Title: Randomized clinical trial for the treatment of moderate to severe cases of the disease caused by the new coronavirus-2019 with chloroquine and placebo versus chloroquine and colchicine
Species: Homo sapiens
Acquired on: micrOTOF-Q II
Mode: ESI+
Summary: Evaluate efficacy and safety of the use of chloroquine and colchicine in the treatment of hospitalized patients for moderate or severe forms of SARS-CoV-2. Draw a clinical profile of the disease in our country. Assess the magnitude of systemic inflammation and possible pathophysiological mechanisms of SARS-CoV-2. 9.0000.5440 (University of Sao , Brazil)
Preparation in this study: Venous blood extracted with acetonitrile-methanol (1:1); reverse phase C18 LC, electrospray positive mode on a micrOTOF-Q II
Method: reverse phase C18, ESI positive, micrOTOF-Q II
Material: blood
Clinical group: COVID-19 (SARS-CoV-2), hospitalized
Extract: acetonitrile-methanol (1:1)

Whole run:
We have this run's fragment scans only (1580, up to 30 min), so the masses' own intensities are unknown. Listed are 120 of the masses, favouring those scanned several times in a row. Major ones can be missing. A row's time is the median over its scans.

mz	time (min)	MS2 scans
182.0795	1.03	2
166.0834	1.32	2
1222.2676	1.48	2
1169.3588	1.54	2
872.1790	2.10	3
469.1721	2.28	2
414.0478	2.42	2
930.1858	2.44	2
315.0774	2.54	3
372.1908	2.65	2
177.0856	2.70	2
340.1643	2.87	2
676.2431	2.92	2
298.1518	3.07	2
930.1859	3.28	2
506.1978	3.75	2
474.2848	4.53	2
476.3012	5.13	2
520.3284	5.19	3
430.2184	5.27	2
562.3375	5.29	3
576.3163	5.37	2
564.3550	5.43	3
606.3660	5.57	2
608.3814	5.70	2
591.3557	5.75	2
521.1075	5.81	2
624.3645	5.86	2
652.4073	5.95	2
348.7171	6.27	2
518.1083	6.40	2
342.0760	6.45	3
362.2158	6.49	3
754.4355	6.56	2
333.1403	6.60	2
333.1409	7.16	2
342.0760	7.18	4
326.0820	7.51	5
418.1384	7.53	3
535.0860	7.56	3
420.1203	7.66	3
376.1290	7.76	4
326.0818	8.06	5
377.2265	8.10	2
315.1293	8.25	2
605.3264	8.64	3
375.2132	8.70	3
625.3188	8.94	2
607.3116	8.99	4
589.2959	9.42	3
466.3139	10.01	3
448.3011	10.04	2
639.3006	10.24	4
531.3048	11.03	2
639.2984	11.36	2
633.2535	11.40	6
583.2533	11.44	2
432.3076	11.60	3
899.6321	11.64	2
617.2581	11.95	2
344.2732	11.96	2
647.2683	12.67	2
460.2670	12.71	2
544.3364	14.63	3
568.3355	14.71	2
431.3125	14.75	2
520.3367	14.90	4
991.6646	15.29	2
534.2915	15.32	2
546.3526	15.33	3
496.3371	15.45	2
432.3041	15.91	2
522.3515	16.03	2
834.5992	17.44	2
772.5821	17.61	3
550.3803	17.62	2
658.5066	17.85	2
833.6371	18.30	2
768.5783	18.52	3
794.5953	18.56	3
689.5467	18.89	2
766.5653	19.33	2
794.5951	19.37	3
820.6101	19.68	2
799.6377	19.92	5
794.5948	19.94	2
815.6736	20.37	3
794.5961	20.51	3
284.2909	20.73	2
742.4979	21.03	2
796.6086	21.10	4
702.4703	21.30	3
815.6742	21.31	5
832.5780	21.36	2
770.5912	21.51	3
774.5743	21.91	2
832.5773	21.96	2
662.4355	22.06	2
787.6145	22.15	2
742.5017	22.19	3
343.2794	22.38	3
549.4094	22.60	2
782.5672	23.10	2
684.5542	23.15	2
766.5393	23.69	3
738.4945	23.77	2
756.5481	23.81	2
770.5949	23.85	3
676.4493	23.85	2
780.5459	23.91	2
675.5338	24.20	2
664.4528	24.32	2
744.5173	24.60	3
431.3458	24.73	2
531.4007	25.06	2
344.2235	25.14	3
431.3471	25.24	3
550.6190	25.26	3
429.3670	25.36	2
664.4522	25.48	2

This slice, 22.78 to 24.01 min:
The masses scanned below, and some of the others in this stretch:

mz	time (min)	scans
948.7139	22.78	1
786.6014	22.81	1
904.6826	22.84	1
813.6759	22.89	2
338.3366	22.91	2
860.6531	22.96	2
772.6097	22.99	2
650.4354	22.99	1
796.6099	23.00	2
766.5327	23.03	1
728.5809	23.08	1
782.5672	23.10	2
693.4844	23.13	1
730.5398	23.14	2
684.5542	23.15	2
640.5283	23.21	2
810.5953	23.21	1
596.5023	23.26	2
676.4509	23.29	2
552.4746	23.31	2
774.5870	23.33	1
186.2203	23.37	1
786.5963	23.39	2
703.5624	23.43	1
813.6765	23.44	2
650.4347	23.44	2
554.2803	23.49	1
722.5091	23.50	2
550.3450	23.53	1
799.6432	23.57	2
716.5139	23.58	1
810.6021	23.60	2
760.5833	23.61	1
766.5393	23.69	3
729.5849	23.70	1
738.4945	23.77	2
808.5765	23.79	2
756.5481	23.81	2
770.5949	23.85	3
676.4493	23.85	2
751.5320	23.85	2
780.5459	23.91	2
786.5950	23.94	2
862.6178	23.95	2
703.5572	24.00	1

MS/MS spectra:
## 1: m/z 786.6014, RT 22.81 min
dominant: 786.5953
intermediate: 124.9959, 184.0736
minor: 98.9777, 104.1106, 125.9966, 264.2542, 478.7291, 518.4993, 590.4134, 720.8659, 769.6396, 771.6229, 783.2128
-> phosphatidylcholine; PC 36:2; C44H84NO8P; [M+H]+.
Peak formulas, by exact mass: 786.5953 C44H85NO8P+ precursor; 590.4134 C31H61NO7P+

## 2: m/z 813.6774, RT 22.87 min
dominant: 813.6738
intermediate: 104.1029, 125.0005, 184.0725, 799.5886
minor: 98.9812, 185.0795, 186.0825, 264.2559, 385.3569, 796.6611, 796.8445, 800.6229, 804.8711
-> sphingomyelin; SM 42:2;O2; C47H93N2O6P; [M+H]+.
Peak formulas, by exact mass: 813.6738 C47H94N2O6P+ precursor; 796.6611 C47H91NO6P+; 184.0725 C5H15NO4P+; 125.0005 C2H6O4P+

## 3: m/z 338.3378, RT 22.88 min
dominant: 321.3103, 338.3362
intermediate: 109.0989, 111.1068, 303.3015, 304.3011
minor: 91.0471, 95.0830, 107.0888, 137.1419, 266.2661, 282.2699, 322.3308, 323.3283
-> Precursor loses NH3 to 321.3103, H2O + NH3 to 303.3015.

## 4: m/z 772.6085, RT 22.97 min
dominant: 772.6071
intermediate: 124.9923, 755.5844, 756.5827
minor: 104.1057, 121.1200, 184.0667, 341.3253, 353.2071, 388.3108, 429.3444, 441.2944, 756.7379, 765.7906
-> Precursor loses NH3 to 755.5844. By mass alone: 104.1057 C5H14NO+.

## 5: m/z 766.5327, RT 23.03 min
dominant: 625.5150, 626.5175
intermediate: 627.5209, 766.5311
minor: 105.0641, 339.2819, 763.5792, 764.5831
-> PE 38:5, C43H76NO8P, [M+H]+; phosphatidylethanolamine by its class-specific fragments. Sum composition; the individual chains are not resolved.

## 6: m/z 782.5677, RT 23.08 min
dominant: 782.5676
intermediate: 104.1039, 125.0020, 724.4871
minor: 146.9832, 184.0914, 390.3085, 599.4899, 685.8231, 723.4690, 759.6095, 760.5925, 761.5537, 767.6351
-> Probably PC 36:4, C44H80NO8P, as [M+H]+.

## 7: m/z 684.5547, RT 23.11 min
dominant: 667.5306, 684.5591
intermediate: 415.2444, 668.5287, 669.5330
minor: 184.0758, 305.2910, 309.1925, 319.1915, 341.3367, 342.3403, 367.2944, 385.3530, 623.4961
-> Best ion formula, uncertain: C43H74NO5+. Confidence 0.58.
Peak formulas, by exact mass: 684.5591 C43H74NO5+ precursor; 668.5287 C42H70NO5+; 667.5306 C43H71O5+; 623.4961 C41H67O4+; 415.2444 C25H35O5+; 319.1915 C19H27O4+; 184.0758 C12H10NO+

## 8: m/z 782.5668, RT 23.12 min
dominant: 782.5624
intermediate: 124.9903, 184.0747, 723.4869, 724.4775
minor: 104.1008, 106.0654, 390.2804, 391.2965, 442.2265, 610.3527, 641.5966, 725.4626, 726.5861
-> Probably PC 36:4, C44H80NO8P, as [M+H]+.

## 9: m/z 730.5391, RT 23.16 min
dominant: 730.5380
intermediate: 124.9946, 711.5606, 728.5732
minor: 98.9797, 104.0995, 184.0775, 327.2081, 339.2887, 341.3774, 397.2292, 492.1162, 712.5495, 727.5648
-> Best ion formula, uncertain: C40H77NO8P+.

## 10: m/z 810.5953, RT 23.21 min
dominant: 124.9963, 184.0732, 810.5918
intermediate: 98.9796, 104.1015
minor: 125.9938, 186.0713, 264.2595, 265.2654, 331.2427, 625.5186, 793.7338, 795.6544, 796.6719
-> [M+H]+ of PC 38:4, C46H84NO8P.

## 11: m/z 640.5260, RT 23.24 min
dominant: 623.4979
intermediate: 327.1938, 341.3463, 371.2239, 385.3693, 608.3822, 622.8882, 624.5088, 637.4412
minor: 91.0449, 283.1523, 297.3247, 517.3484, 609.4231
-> Precursor loses NH3 to 623.4979.

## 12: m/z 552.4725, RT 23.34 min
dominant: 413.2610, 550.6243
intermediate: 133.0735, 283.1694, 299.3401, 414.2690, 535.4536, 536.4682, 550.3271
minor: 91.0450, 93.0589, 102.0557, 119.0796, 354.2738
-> By mass alone: 119.0796 C4H11N2O2+, 102.0557 C4H8NO2+.

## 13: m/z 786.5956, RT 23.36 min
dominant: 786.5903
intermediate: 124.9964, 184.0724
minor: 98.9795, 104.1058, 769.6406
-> phosphatidylcholine; PC 36:2; C44H84NO8P; [M+H]+.
Peak formulas, by exact mass: 786.5903 C44H85NO8P+ precursor; 184.0724 C5H15NO4P+; 104.1058 C5H14NO+

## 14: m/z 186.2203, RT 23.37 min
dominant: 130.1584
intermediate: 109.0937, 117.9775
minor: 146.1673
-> Ion formula C12H28N+; adduct and structure open. Confidence 0.98. Likely class: Organonitrogen compounds.
Peak formulas, by exact mass: 130.1584 C8H20N+

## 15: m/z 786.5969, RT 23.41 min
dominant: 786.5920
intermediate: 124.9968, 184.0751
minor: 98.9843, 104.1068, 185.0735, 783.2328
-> Level 3: PC 36:2 | C44H84NO8P | [M+H]+.
Peak formulas, by exact mass: 786.5920 C44H85NO8P+ precursor; 184.0751 C12H10NO+; 104.1068 C5H14NO+; 98.9843 H4O4P+

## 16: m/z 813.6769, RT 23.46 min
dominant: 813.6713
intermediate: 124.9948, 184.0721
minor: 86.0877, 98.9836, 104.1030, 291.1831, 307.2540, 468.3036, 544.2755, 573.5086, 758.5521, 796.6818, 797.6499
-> SM 42:2;O2, C47H93N2O6P, [M+H]+; sphingomyelin by its class-specific fragments.
Peak formulas, by exact mass: 797.6499 C46H90N2O6P+; 184.0721 C5H15NO4P+; 98.9836 H4O4P+

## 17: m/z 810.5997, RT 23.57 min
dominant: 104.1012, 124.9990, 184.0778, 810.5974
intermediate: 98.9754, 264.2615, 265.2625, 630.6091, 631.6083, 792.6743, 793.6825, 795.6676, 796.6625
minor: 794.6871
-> Best ion formula, uncertain: C46H85NO8P+. Some main peaks are unassigned, so the spectrum may be mixed.

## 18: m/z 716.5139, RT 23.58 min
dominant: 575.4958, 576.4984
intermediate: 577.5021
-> A weak lead: PE 34:2, C39H74NO8P, [M+H]+. Confidence 0.53.

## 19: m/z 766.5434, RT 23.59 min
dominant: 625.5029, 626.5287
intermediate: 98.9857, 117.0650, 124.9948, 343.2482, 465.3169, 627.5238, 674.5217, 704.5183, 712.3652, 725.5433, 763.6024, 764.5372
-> Best ion formula, uncertain: C43H77NO8P+. A better scan would help confirm this.

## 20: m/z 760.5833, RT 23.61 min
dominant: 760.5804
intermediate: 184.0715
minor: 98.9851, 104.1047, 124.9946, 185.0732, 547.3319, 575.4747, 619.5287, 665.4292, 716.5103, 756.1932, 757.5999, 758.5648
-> Lipid: PC 34:1 (C42H82NO8P, [M+H]+).
Peak formulas, by exact mass: 760.5804 C42H83NO8P+ precursor; 619.5287 C39H71O5+; 575.4747 C33H68O5P+; 547.3319 C28H52O8P+; 184.0715 C5H15NO4P+; 98.9851 H4O4P+

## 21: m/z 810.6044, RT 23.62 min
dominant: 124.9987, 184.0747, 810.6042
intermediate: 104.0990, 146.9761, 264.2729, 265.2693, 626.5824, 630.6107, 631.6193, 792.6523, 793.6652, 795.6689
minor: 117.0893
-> Probably PC O-38:5;O, C46H84NO8P, as [M+H]+. A better scan would help confirm this. Confidence 0.70.
Peak formulas, by exact mass: 810.6042 C46H85NO8P+ precursor; 184.0747 C12H10NO+; 124.9987 C2H6O4P+; 117.0893 C6H13O2+

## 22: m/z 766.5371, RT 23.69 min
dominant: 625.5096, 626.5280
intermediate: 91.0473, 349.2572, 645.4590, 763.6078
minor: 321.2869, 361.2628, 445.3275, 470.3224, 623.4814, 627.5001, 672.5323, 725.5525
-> Best ion formula, uncertain: C43H77NO8P+. Confidence 0.75. Likely class: Glycerophospholipids.
Peak formulas, by exact mass: 645.4590 C39H66O5P+; 445.3275 C28H45O4+

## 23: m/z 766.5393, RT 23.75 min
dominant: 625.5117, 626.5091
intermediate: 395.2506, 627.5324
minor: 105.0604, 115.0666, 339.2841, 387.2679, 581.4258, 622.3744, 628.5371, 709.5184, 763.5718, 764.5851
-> phosphatidylethanolamine; PE 38:5; C43H76NO8P; [M+H]+.
Peak formulas, by exact mass: 709.5184 C41H74O7P+; 627.5324 C41H71O4+

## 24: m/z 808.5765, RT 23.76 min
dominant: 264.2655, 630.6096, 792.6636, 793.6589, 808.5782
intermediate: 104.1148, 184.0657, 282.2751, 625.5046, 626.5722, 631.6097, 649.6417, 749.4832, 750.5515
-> Best ion formula, uncertain: C46H83NO8P+. A better scan would help confirm this.

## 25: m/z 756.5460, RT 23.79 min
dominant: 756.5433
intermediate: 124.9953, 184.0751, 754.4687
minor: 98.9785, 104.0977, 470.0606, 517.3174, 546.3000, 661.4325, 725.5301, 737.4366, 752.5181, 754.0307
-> Probably PC 34:3, C42H78NO8P, as [M+H]+.

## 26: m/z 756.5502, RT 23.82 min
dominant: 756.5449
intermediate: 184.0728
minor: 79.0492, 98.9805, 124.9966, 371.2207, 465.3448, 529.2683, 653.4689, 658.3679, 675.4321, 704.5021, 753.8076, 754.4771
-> PC 34:3, C42H78NO8P, [M+H]+; phosphatidylcholine by its class-specific fragments. Only the total of carbons and double bonds is known.
Peak formulas, by exact mass: 756.5449 C42H79NO8P+ precursor; 704.5021 C41H71NO6P+; 653.4689 C41H66O4P+; 184.0728 C5H15NO4P+

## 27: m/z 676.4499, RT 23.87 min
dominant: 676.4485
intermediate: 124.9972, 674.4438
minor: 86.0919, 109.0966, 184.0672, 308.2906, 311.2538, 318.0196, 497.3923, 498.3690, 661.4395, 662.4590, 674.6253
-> Best ion formula, uncertain: C35H67NO9P+.

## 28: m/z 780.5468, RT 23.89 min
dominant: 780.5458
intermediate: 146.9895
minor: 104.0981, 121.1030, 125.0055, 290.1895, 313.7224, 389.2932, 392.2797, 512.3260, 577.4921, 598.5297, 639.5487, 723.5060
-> Best ion formula, uncertain: C42H80NNaO8P+. A better scan would help confirm this.

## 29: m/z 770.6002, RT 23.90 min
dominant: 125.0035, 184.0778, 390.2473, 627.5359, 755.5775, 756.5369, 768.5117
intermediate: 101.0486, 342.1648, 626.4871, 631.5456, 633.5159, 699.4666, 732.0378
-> Best ion formula, uncertain: C44H85NO7P+.

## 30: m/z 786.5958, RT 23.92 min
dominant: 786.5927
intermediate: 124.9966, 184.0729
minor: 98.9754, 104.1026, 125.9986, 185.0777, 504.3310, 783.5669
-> Level 3: PC 36:2 | C44H84NO8P | [M+H]+.
Peak formulas, by exact mass: 786.5927 C44H85NO8P+ precursor; 184.0729 C5H15NO4P+

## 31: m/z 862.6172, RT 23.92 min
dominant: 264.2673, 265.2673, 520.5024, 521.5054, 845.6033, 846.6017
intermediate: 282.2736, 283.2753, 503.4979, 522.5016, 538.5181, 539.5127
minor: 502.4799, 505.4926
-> Ion formula C46H88NO13+; adduct and structure open. Confidence 0.94. Likely class: Sphingolipids.
Peak formulas, by exact mass: 845.6033 C46H85O13+; 538.5181 C34H68NO3+; 520.5024 C34H66NO2+; 505.4926 C34H65O2+; 502.4799 C30H64NO4+; 264.2673 C18H34N+

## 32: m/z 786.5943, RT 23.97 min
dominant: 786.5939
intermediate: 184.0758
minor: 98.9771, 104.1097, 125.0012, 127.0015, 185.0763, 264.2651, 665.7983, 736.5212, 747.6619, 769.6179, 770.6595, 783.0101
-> Ion formula C44H85NO8P+; adduct and structure open. Confidence 0.95. Likely class: Glycerophospholipids.
Peak formulas, by exact mass: 786.5939 C44H85NO8P+ precursor; 264.2651 C18H34N+; 184.0758 C12H10NO+; 127.0015 C5H3O4+

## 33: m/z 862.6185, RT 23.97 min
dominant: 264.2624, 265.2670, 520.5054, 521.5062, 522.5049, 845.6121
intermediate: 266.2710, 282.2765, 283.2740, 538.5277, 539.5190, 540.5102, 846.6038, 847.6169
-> Ion formula C46H88NO13+; adduct and structure open.

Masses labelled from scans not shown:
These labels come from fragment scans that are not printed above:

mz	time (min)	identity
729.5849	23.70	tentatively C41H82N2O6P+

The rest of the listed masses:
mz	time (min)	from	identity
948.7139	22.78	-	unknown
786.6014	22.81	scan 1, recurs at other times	PC 36:2, C44H84NO8P [M+H]+ (perhaps background, or a peak's tail)
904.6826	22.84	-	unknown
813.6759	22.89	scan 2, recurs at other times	SM 42:2;O2, C47H93N2O6P [M+H]+ (perhaps background, or a peak's tail)
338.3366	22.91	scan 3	unknown
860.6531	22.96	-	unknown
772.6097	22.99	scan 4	unknown
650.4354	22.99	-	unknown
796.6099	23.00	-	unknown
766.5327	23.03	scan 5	PE 38:5, C43H76NO8P [M+H]+
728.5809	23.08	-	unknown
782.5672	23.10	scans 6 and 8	likely PC 36:4, C44H80NO8P [M+H]+
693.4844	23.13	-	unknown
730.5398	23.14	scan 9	tentatively C40H77NO8P+
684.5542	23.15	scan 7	tentatively C43H74NO5+
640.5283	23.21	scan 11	unknown
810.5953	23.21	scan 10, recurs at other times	likely PC 38:4, C46H84NO8P [M+H]+ (perhaps background, or a peak's tail)
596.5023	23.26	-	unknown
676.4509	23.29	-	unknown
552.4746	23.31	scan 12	unknown
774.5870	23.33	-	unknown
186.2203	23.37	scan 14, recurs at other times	C12H28N+ (perhaps background, or a peak's tail)
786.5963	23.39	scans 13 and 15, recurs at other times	PC 36:2, C44H84NO8P [M+H]+ (perhaps background, or a peak's tail)
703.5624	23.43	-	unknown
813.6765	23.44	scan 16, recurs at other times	SM 42:2;O2, C47H93N2O6P [M+H]+ (perhaps background, or a peak's tail)
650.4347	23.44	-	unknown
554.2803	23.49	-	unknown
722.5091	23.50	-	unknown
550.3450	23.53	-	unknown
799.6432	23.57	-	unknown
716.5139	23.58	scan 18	tentatively PE 34:2, C39H74NO8P [M+H]+
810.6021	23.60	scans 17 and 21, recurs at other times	likely PC O-38:5;O, C46H84NO8P [M+H]+ (perhaps background, or a peak's tail)
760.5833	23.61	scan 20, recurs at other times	PC 34:1, C42H82NO8P [M+H]+ (perhaps background, or a peak's tail)
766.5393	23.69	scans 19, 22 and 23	PE 38:5, C43H76NO8P [M+H]+
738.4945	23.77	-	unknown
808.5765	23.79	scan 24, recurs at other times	tentatively C46H83NO8P+ (perhaps background, or a peak's tail)
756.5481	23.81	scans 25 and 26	likely PC 34:3, C42H78NO8P [M+H]+
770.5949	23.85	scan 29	tentatively C44H85NO7P+
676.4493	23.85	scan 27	tentatively C35H67NO9P+
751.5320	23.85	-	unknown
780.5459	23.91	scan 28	tentatively C42H80NNaO8P+
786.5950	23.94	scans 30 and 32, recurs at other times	PC 36:2, C44H84NO8P [M+H]+ (perhaps background, or a peak's tail)
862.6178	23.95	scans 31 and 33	C46H88NO13+
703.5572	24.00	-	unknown